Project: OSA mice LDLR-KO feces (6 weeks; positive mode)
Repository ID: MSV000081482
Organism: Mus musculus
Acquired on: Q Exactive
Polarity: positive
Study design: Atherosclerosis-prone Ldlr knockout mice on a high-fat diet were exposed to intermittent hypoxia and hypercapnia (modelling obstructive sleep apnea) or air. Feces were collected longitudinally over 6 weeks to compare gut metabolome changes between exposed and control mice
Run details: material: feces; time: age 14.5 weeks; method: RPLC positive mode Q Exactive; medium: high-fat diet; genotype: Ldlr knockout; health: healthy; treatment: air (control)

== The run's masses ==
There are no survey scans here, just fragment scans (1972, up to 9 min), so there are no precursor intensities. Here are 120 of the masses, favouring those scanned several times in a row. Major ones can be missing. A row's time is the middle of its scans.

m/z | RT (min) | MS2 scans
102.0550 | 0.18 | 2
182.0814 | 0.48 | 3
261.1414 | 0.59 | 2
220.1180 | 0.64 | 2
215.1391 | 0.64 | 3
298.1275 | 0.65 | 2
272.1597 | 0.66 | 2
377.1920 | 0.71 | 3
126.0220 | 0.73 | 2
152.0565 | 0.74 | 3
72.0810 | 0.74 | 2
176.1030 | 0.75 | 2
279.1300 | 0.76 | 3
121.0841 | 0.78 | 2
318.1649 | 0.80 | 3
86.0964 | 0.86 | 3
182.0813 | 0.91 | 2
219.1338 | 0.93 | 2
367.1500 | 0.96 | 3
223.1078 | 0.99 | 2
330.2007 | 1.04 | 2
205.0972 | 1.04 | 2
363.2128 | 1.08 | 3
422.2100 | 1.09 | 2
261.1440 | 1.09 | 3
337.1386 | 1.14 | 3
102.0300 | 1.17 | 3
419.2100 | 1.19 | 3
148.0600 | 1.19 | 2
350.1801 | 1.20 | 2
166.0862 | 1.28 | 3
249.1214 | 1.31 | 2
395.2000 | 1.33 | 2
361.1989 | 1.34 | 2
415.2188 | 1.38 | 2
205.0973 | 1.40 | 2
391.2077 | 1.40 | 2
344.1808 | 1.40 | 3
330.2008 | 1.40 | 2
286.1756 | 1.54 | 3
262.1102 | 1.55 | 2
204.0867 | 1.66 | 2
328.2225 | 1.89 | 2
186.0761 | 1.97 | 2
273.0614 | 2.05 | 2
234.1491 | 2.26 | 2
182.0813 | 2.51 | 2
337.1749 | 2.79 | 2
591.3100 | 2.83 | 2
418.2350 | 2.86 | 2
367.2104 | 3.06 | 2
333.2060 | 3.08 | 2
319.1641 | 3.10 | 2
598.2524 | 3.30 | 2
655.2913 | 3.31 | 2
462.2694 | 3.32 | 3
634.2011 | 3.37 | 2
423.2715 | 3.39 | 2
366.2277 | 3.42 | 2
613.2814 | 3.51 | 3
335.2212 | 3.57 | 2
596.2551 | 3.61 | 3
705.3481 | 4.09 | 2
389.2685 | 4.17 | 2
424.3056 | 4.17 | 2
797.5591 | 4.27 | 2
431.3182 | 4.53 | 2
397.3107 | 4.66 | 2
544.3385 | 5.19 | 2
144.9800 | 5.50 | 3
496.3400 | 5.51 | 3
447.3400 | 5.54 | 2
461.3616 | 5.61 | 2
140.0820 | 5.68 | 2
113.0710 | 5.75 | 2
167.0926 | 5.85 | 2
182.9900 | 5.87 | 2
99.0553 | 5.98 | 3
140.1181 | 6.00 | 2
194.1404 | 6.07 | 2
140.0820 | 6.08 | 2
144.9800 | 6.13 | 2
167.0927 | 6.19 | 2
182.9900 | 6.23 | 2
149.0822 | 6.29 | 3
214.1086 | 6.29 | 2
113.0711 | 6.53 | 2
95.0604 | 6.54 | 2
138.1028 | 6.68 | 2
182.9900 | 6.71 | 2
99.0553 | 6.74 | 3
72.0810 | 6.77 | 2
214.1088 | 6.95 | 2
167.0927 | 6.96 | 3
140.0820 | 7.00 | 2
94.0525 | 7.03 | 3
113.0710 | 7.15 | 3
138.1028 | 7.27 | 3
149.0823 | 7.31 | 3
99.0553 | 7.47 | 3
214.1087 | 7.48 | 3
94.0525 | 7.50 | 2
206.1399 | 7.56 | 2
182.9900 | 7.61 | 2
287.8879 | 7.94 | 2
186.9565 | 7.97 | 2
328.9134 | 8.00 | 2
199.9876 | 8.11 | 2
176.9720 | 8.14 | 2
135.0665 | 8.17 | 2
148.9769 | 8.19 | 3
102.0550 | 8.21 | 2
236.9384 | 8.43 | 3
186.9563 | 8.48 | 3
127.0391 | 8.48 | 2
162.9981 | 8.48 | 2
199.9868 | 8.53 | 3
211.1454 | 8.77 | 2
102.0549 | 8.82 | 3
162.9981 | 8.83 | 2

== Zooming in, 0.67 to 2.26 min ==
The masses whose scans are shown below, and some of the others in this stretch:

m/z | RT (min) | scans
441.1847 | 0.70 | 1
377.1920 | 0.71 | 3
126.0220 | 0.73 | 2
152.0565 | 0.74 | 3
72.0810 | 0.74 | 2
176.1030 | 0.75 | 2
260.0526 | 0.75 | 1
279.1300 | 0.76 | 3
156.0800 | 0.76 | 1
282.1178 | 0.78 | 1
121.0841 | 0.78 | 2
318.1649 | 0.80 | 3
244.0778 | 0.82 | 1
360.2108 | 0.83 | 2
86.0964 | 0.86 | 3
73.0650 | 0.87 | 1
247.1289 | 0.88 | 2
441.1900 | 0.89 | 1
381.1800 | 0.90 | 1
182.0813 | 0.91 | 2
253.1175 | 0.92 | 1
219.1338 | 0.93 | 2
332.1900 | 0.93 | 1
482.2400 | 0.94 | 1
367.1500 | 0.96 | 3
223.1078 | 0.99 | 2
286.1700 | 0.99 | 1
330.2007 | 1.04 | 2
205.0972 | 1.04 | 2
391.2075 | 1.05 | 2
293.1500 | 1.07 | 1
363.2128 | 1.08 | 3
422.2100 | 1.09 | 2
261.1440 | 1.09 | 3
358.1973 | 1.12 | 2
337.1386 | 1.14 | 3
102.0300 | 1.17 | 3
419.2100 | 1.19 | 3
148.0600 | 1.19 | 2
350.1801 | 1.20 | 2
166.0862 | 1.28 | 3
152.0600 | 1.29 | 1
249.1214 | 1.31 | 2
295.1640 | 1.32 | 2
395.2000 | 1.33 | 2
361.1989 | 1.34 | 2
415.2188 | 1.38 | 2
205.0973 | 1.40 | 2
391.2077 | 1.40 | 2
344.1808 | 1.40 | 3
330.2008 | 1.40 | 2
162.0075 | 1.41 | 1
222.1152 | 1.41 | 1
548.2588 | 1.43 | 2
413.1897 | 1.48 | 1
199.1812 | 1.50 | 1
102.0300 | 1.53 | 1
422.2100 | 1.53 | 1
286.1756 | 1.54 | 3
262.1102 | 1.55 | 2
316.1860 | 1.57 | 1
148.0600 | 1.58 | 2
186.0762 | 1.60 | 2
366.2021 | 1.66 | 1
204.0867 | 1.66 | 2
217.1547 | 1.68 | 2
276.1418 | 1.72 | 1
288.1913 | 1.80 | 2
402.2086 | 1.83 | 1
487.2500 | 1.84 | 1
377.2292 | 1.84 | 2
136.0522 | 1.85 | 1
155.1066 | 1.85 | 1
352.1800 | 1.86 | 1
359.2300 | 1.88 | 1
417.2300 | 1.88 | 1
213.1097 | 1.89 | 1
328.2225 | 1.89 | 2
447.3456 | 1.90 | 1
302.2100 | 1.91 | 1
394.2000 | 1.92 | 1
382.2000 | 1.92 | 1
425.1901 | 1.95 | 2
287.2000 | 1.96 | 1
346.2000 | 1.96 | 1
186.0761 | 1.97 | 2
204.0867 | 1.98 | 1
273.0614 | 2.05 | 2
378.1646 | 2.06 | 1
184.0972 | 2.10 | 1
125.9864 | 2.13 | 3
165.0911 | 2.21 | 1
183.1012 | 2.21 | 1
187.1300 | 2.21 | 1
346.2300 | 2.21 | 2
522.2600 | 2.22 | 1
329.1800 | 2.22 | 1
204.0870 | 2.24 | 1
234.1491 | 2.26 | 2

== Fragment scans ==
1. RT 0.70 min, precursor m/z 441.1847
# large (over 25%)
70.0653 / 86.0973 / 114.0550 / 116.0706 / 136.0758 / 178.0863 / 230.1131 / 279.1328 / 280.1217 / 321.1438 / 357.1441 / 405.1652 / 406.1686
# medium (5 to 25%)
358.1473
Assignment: Neutral losses: 2 H2O to 405.1652, C6H10O5 to 279.1328. Tentative composition C20H29N2O9+. Estimated probability 0.52.
Candidates for C20H28N2O9 [M+H]+, with the chance of each:
- 8% O=C(CNC(Cc1ccc(O)cc1)C(=O)N1CCCC1C(=O)O)C(O)C(O)C(O)CO (in silico)
- 5% NC(Cc1ccc(O)cc1)C(=O)N1CCCC1C(=O)OCC1OC(O)C(O)C(O)C1O
- 3% O=C(O)C1CCCN1C(=O)C(Cc1ccc(O)cc1)NCC1(O)OC(CO)C(O)C1O (in silico)
- 84% something else

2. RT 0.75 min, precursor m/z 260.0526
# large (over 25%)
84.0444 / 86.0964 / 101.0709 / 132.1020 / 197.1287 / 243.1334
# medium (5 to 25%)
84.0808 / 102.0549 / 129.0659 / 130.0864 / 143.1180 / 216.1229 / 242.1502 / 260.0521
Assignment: By mass alone: 129.0659 C5H9N2O2+, 102.0549 C4H8NO2+, 101.0709 C4H9N2O+, 84.0444 C4H6NO+. Commonly read as 84.0444 (glutamate or glutamine fragment), though other structures fit.

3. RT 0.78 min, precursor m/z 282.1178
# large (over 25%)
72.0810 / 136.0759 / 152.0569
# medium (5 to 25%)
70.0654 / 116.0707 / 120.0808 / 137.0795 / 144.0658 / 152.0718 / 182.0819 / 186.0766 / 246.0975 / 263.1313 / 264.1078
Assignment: Neutral losses: H2O to 264.1078, 2 H2O to 246.0975. By mass alone: 144.0658 C6H10NO3+, 120.0808 C8H10N+, 116.0707 C5H10NO2+, 72.0810 C4H10N+, 70.0654 C4H8N+.

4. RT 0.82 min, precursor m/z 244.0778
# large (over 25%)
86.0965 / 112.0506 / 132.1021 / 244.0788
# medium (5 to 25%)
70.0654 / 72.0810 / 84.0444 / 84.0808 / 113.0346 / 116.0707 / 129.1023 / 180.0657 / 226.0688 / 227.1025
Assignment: Tentative composition C8H15NNaO6+. Estimated probability 0.76.
Candidates for C8H15NO6 [M+Na]+, with the chance of each:
- 18% N-acetylglucosamine, CC(=O)NC1C(O)OC(CO)C(O)C1O
- 5% N-Acetyl-D-Mannosamine, CC(=O)NC(C=O)C(O)C(O)C(O)CO
- 77% something else

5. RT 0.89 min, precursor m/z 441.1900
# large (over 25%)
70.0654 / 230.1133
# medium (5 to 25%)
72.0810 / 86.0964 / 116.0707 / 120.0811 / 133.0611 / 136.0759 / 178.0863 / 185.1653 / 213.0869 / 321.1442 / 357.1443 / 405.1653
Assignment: By mass alone: 136.0759 C8H10NO+, 116.0707 C5H10NO2+, 86.0964 C5H12N+, 72.0810 C4H10N+, 70.0654 C4H8N+. Commonly read as 86.0964 (leucine or isoleucine immonium), 70.0654 (proline immonium), though other structures fit.

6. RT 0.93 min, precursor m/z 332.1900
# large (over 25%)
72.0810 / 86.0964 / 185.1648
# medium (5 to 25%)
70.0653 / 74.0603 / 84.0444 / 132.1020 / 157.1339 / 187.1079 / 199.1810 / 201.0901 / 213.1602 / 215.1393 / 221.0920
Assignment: By mass alone: 86.0964 C5H12N+, 84.0444 C4H6NO+, 74.0603 C3H8NO+, 72.0810 C4H10N+, 70.0653 C4H8N+. Commonly read as 86.0964 (leucine or isoleucine immonium), though other structures fit.

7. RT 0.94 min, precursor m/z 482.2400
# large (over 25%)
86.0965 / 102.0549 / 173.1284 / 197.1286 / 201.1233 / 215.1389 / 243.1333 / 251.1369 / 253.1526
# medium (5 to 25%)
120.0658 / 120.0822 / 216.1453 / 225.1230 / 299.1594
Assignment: By mass alone: 120.0658 C4H10NO3+, 102.0549 C4H8NO2+, 86.0965 C5H12N+. Commonly read as 86.0965 (leucine or isoleucine immonium), though other structures fit.

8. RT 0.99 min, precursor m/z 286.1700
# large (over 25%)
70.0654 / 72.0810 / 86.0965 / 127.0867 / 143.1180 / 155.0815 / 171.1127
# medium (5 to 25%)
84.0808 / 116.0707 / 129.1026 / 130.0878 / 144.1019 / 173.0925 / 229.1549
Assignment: By mass alone: 129.1026 C6H13N2O+, 86.0965 C5H12N+, 84.0808 C5H10N+, 72.0810 C4H10N+, 70.0654 C4H8N+. Commonly read as 86.0965 (leucine or isoleucine immonium), 70.0654 (proline immonium), though other structures fit.

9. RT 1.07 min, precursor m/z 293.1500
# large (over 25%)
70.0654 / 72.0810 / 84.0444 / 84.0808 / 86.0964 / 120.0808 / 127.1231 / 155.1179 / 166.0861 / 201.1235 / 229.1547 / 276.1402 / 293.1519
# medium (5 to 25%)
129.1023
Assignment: By mass alone: 120.0808 C8H10N+, 86.0964 C5H12N+, 84.0808 C5H10N+, 84.0444 C4H6NO+, 70.0654 C4H8N+. Commonly read as 120.0808 (phenylalanine immonium), 86.0964 (leucine or isoleucine immonium), 84.0808 (lysine or pipecolate immonium), though other structures fit. Tentative formulas, best first: C15H21N2O4+, score 0.33.

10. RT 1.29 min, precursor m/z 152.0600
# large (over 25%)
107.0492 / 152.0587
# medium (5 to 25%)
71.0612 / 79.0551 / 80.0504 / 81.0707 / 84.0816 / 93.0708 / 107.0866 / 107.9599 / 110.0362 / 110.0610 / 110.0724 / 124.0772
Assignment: By mass alone: 110.0610 C6H8NO+, 80.0504 C5H6N+, 79.0551 C6H7+, 71.0612 C3H7N2+.

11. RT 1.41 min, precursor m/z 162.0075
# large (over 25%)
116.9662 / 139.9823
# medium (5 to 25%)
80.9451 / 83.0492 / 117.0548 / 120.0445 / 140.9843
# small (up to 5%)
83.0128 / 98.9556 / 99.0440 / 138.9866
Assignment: Reads as inorganic or metal-containing ion. Estimated probability 0.80.

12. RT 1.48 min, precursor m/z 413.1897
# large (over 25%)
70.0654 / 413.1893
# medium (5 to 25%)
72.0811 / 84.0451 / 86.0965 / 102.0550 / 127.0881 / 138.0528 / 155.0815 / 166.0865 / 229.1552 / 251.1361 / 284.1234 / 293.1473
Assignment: Neutral losses: C6H10O5 to 251.1361. Tentative composition C17H30N2NaO8+. This ion alone may not settle the call. Estimated probability 0.69.

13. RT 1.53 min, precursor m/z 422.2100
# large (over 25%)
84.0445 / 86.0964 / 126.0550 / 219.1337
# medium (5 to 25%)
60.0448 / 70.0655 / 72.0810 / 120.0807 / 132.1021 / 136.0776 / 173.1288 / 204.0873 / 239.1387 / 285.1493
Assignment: By mass alone: 120.0807 C8H10N+, 86.0964 C5H12N+, 84.0445 C4H6NO+, 72.0810 C4H10N+, 70.0655 C4H8N+. Commonly read as 120.0807 (phenylalanine immonium), 86.0964 (leucine or isoleucine immonium), 84.0445 (glutamate or glutamine fragment), though other structures fit.

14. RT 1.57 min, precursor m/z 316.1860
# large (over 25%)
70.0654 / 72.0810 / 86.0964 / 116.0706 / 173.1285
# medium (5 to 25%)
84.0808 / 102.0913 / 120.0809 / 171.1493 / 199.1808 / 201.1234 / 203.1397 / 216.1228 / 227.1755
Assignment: C14H26N3O5+; most likely C14H25N3O5 as [M+H]+. No structure assigned. Estimated probability 0.97. Likely class: Carboxylic acids and derivatives.
Candidates for C14H25N3O5 [M+H]+, with the chance of each:
- 17% Ser-Ile-Pro, CCC(C)C(NC(=O)C(N)CO)C(=O)N1CCCC1C(=O)O
- 5% Ser-Leu-Pro, CC(C)CC(NC(=O)C(N)CO)C(=O)N1CCCC1C(=O)O
- 5% Ile-Ser-Pro, CCC(C)C(N)C(=O)NC(CO)C(=O)N1CCCC1C(=O)O
- 73% something else

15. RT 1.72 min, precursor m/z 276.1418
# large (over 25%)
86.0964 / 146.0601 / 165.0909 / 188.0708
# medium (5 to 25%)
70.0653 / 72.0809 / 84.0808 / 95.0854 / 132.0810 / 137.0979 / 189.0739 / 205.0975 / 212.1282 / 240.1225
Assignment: C12H22NO6+; most likely C12H21NO6 as [M+H]+. No structure assigned. Estimated probability 0.86. Likely class: Carboxylic acids and derivatives.

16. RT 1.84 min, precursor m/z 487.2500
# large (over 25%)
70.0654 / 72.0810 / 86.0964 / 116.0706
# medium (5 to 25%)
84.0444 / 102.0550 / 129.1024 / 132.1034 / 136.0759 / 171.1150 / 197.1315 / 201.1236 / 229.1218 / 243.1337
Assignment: By mass alone: 116.0706 C5H10NO2+, 86.0964 C5H12N+, 84.0444 C4H6NO+, 72.0810 C4H10N+, 70.0654 C4H8N+. Commonly read as 86.0964 (leucine or isoleucine immonium), 84.0444 (glutamate or glutamine fragment), 70.0654 (proline immonium), though other structures fit.

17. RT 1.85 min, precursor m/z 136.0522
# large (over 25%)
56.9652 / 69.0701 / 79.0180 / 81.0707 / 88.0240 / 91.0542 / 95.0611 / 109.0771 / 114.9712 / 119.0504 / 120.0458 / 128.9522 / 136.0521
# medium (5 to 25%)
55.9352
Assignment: By mass alone: 91.0542 C7H7+, 81.0707 C6H9+, 79.0180 C5H3O+, 69.0701 C5H9+. Commonly read as 91.0542 (benzyl or tropylium), though other structures fit.

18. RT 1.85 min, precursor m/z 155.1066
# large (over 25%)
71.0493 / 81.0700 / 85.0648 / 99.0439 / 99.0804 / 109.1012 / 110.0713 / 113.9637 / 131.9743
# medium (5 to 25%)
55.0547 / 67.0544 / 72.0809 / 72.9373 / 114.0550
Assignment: Neutral losses: CH2O2 to 109.1012, C4H8 to 99.0439. By mass alone: 109.1012 C8H13+, 81.0700 C6H9+, 71.0493 C4H7O+, 67.0544 C5H7+, 55.0547 C4H7+.

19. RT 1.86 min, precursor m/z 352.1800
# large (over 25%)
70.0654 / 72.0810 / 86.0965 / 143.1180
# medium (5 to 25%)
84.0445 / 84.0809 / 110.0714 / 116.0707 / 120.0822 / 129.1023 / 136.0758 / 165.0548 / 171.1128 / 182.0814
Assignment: By mass alone: 86.0965 C5H12N+, 84.0809 C5H10N+, 84.0445 C4H6NO+, 72.0810 C4H10N+, 70.0654 C4H8N+. Commonly read as 86.0965 (leucine or isoleucine immonium), 84.0809 (lysine or pipecolate immonium), 70.0654 (proline immonium), though other structures fit.

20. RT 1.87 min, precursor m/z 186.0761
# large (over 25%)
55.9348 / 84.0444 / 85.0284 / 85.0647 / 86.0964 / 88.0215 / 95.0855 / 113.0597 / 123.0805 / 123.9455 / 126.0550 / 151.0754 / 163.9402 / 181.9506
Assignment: Neutral losses: C2H4O2 to 126.0550. The ion is C8H12NO4+.

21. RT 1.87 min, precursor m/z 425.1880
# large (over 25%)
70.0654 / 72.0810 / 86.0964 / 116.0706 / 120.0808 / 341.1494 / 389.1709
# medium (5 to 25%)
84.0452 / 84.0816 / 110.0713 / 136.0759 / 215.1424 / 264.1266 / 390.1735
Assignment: C20H29N2O8+; most likely C20H28N2O8 as [M+H]+. No structure assigned. Estimated probability 0.87. Likely class: Carboxylic acids and derivatives.
Candidates for C20H28N2O8 [M+H]+, with the chance of each:
- 12% O=C(CNC(Cc1ccccc1)C(=O)N1CCCC1C(=O)O)C(O)C(O)C(O)CO (in silico)
- 4% O=C(O)C1CCCN1C(=O)C(Cc1ccccc1)NCC1(O)OC(CO)C(O)C1O (in silico)
- 84% something else

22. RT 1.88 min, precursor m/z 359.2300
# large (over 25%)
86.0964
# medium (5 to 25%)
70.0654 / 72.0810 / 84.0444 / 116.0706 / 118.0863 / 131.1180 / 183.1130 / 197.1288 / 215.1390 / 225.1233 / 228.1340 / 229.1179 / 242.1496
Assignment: [M+H]+ of C16H30N4O5; a weak lead is Ile-Gln-Val, CCC(C)C(N)C(=O)NC(CCC(N)=O)C(=O)NC(C(=O)O)C(C)C or something close to it. Estimated probability 0.52. Likely class: Carboxylic acids and derivatives.
Candidates for C16H30N4O5 [M+H]+, with the chance of each:
- 38% Ile-Gln-Val, CCC(C)C(N)C(=O)NC(CCC(N)=O)C(=O)NC(C(=O)O)C(C)C
- 11% Leu-Gln-Val, CC(C)CC(N)C(=O)NC(CCC(N)=O)C(=O)NC(C(=O)O)C(C)C
- 51% something else

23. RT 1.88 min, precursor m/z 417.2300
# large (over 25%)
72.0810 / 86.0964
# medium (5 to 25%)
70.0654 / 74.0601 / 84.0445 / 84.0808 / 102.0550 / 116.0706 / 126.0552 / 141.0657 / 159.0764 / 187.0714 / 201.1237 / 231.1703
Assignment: By mass alone: 159.0764 C6H11N2O3+, 102.0550 C4H8NO2+, 86.0964 C5H12N+, 72.0810 C4H10N+, 70.0654 C4H8N+. Commonly read as 86.0964 (leucine or isoleucine immonium), 70.0654 (proline immonium), though other structures fit.

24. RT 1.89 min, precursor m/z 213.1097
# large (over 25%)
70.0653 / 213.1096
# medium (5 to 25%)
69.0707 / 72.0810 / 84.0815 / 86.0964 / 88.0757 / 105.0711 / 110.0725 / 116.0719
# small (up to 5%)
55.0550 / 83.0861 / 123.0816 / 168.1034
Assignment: By mass alone: 88.0757 C4H10NO+, 72.0810 C4H10N+, 70.0653 C4H8N+, 69.0707 C5H9+, 55.0550 C4H7+. Commonly read as 70.0653 (proline immonium), though other structures fit.

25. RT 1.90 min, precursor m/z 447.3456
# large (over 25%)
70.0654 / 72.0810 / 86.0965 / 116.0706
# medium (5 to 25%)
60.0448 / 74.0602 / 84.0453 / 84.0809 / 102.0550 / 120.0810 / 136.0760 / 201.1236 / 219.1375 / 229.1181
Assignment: By mass alone: 116.0706 C5H10NO2+, 86.0965 C5H12N+, 84.0453 C4H6NO+, 72.0810 C4H10N+, 70.0654 C4H8N+. Commonly read as 86.0965 (leucine or isoleucine immonium), 84.0453 (glutamate or glutamine fragment), 70.0654 (proline immonium), though other structures fit.

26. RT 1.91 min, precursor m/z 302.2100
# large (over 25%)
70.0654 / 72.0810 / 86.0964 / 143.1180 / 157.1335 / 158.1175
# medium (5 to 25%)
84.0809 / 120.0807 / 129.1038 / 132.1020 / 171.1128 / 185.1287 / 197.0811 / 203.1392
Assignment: By mass alone: 120.0807 C8H10N+, 86.0964 C5H12N+, 84.0809 C5H10N+, 72.0810 C4H10N+, 70.0654 C4H8N+. Commonly read as 86.0964 (leucine or isoleucine immonium), 70.0654 (proline immonium), though other structures fit.

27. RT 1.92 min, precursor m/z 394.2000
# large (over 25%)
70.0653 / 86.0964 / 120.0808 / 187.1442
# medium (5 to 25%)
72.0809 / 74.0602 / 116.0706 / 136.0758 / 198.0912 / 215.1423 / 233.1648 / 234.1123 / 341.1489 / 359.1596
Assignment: C19H28N3O6+; most likely C19H27N3O6 as [M+H]+. No structure assigned. Estimated probability 0.86.
Candidates for C19H27N3O6 [M+H]+, with the chance of each:
- 24% Ile-Phe-Asp, CCC(C)C(N)C(=O)NC(Cc1ccccc1)C(=O)NC(CC(=O)O)C(=O)O
- 5% Leu-Phe-Asp, CC(C)CC(N)C(=O)NC(Cc1ccccc1)C(=O)NC(CC(=O)O)C(=O)O
- 71% something else

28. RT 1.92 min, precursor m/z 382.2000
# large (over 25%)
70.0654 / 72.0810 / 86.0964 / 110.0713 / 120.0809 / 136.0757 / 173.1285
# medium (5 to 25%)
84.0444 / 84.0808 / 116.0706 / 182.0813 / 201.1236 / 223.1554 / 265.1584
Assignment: Tentative composition C15H32N3O6S+. This ion alone may not settle the call. Estimated probability 0.79.

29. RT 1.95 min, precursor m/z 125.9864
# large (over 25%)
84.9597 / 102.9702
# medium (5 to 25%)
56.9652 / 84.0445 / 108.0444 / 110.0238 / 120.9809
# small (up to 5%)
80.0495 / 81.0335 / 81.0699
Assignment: Probably not a sample metabolite as such: calcium adduct ion, CaC3H4NO2+. Estimated probability 0.65.

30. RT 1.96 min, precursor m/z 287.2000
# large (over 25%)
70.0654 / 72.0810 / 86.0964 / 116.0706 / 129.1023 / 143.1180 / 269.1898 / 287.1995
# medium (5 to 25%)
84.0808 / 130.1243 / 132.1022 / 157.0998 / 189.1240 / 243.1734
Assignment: Neutral losses: H2O to 269.1898. By mass alone: 86.0964 C5H12N+, 84.0808 C5H10N+, 72.0810 C4H10N+, 70.0654 C4H8N+. Commonly read as 86.0964 (leucine or isoleucine immonium), 70.0654 (proline immonium), though other structures fit.

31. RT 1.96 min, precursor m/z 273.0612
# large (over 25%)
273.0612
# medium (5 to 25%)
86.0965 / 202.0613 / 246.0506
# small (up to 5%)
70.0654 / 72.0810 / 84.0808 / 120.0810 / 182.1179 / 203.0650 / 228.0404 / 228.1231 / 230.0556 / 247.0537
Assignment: Reads as metal adduct ion. Estimated probability 0.66.

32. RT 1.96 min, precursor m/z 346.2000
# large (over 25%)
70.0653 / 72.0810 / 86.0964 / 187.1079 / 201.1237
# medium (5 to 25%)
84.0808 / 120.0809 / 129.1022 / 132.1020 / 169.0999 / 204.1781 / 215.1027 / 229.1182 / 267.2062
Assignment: [M+H]+ of C15H27N3O6; a weak lead is Leu-Asp-Val, CC(C)CC(N)C(=O)NC(CC(=O)O)C(=O)NC(C(=O)O)C(C)C or something close to it. Estimated probability 0.50.

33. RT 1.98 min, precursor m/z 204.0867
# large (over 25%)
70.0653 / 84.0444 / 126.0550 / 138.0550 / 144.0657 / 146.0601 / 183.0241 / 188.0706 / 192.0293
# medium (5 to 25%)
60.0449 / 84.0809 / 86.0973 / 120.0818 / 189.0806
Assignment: Neutral losses: C2H4O2 to 144.0657. [M+H-H2O]+ of C8H15NO6; a weak lead is N-acetylglucosamine, CC(=O)NC1C(O)OC(CO)C(O)C1O or something close to it. Estimated probability 0.64. Likely class: Organooxygen compounds.
Candidates for C8H15NO6 [M+H-H2O]+, with the chance of each:
- 35% N-acetylglucosamine, CC(=O)NC1C(O)OC(CO)C(O)C1O
- 4% N-Acetyl-D-Mannosamine, CC(=O)NC(C=O)C(O)C(O)C(O)CO
- 3% CC(=O)NC1C(O)C(O)OC(CO)C1O
- 58% something else

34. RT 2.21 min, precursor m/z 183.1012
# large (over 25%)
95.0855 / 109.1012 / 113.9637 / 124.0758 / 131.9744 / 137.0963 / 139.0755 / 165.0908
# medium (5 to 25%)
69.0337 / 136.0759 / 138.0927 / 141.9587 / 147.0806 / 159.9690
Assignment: Neutral losses: H2O to 165.0908, 2 H2O to 147.0806, CH2O2 to 137.0963, C2H2O3 to 109.1012. By mass alone: 109.1012 C8H13+, 95.0855 C7H11+, 69.0337 C4H5O+.

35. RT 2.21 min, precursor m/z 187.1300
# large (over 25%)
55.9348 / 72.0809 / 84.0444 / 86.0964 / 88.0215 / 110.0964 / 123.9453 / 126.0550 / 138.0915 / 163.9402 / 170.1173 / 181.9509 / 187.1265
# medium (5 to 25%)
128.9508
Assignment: By mass alone: 110.0964 C7H12N+.

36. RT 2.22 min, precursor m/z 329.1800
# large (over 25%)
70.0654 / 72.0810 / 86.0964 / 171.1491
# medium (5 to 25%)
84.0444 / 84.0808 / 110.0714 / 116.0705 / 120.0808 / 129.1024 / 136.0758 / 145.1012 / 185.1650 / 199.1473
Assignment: Tentative composition C14H25N4O5+. Estimated probability 0.55.

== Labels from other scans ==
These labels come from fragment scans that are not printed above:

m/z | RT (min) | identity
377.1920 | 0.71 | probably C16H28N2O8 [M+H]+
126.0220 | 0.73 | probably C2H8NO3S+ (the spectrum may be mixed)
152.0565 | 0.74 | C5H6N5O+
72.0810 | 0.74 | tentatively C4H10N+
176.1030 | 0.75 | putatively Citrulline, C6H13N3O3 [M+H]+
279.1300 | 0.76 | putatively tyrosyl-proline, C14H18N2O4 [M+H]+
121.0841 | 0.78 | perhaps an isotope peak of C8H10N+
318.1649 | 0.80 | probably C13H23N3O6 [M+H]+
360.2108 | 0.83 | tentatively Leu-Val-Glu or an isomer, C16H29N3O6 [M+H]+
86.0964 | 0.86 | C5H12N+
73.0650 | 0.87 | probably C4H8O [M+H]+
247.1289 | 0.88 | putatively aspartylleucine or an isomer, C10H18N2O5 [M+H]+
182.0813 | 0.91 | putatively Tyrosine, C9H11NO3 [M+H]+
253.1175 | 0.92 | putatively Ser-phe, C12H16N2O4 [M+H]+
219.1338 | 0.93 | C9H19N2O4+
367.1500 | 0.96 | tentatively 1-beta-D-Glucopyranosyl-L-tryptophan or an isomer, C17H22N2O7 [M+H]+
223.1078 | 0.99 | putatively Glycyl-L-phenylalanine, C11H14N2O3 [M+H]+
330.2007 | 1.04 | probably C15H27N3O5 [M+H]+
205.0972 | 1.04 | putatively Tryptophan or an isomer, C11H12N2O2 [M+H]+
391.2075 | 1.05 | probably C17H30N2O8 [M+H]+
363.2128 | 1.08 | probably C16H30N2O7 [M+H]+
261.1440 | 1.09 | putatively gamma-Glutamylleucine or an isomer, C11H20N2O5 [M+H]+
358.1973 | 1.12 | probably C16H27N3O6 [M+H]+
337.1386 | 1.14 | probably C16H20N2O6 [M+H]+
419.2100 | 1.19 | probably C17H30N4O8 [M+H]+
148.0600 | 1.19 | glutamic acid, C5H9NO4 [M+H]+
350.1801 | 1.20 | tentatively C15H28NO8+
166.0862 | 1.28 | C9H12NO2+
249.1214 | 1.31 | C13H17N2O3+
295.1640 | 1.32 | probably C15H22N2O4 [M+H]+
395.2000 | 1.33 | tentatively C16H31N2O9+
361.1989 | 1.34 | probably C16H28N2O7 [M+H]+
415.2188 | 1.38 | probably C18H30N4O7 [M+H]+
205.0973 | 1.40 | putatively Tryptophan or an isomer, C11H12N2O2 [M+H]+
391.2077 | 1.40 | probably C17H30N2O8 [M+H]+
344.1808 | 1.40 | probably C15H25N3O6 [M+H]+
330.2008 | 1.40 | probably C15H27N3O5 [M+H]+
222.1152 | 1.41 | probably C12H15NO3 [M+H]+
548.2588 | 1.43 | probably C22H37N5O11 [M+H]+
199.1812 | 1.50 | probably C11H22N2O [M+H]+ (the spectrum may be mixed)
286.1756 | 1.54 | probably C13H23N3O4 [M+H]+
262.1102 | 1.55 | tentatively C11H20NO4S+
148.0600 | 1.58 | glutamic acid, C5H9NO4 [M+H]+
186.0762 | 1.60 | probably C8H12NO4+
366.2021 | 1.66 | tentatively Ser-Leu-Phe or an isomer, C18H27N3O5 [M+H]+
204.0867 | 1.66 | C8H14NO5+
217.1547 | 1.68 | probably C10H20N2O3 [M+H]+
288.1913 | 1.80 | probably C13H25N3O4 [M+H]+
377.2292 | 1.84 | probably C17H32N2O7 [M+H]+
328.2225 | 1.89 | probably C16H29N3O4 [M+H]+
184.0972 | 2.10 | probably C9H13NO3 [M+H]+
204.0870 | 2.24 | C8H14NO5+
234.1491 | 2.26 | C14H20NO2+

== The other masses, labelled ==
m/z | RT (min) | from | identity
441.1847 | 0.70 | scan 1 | tentatively C20H29N2O9+
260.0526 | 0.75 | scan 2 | not assigned
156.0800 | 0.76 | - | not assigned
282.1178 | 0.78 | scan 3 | not assigned
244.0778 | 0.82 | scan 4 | tentatively C8H15NNaO6+
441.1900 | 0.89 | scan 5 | not assigned
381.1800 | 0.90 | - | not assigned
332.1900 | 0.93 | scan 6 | not assigned
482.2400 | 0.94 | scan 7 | not assigned
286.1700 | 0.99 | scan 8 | not assigned
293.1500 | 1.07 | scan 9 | not assigned
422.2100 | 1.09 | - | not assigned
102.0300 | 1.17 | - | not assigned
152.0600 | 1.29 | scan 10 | not assigned
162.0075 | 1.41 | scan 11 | probably an inorganic or metal-containing ion
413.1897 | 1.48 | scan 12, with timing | probably [M+Na]+ of the molecule that gives 391.2077 (C17H30N2O8)
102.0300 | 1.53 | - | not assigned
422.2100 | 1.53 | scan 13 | not assigned
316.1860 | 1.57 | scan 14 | probably C14H25N3O5 [M+H]+
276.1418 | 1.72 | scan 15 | probably C12H21NO6 [M+H]+
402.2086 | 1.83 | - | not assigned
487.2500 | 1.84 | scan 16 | not assigned
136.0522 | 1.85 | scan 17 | not assigned
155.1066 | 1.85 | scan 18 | not assigned
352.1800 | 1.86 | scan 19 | not assigned
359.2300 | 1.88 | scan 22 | tentatively Ile-Gln-Val or an isomer, C16H30N4O5 [M+H]+
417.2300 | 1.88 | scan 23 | not assigned
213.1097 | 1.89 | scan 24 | not assigned
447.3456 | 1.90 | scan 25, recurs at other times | not assigned (perhaps background, or a peak's tail)
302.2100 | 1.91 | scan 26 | not assigned
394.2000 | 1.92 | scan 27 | probably C19H27N3O6 [M+H]+
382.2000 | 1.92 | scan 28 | tentatively C15H32N3O6S+
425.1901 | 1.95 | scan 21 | probably C20H28N2O8 [M+H]+
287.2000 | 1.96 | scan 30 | not assigned
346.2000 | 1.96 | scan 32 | tentatively Leu-Asp-Val or an isomer, C15H27N3O6 [M+H]+
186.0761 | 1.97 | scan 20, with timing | probably [M+H-2H2O]+ of the molecule that gives 204.0867 (tentatively N-acetylglucosamine or an isomer)
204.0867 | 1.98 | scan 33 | tentatively N-acetylglucosamine or an isomer, C8H15NO6 [M+H-H2O]+
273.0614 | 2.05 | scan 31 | probably a metal adduct ion
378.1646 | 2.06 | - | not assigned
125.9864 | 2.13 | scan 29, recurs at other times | probably a calcium adduct ion (perhaps background, or a peak's tail)
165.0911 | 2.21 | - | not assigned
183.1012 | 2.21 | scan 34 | not assigned
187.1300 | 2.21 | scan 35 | not assigned
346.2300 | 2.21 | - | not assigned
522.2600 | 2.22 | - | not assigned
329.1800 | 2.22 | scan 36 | tentatively C14H25N4O5+

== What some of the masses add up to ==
- At 1.40 min, 2 masses probably come from one molecule, C17H30N2O8: 391.2077 [M+H]+ and 413.1897 [M+Na]+.
- At 1.98 min, 2 masses probably come from one molecule, tentatively N-acetylglucosamine or an isomer (C8H15NO6): 204.0867 [M+H-H2O]+ and 186.0761 [M+H-2H2O]+.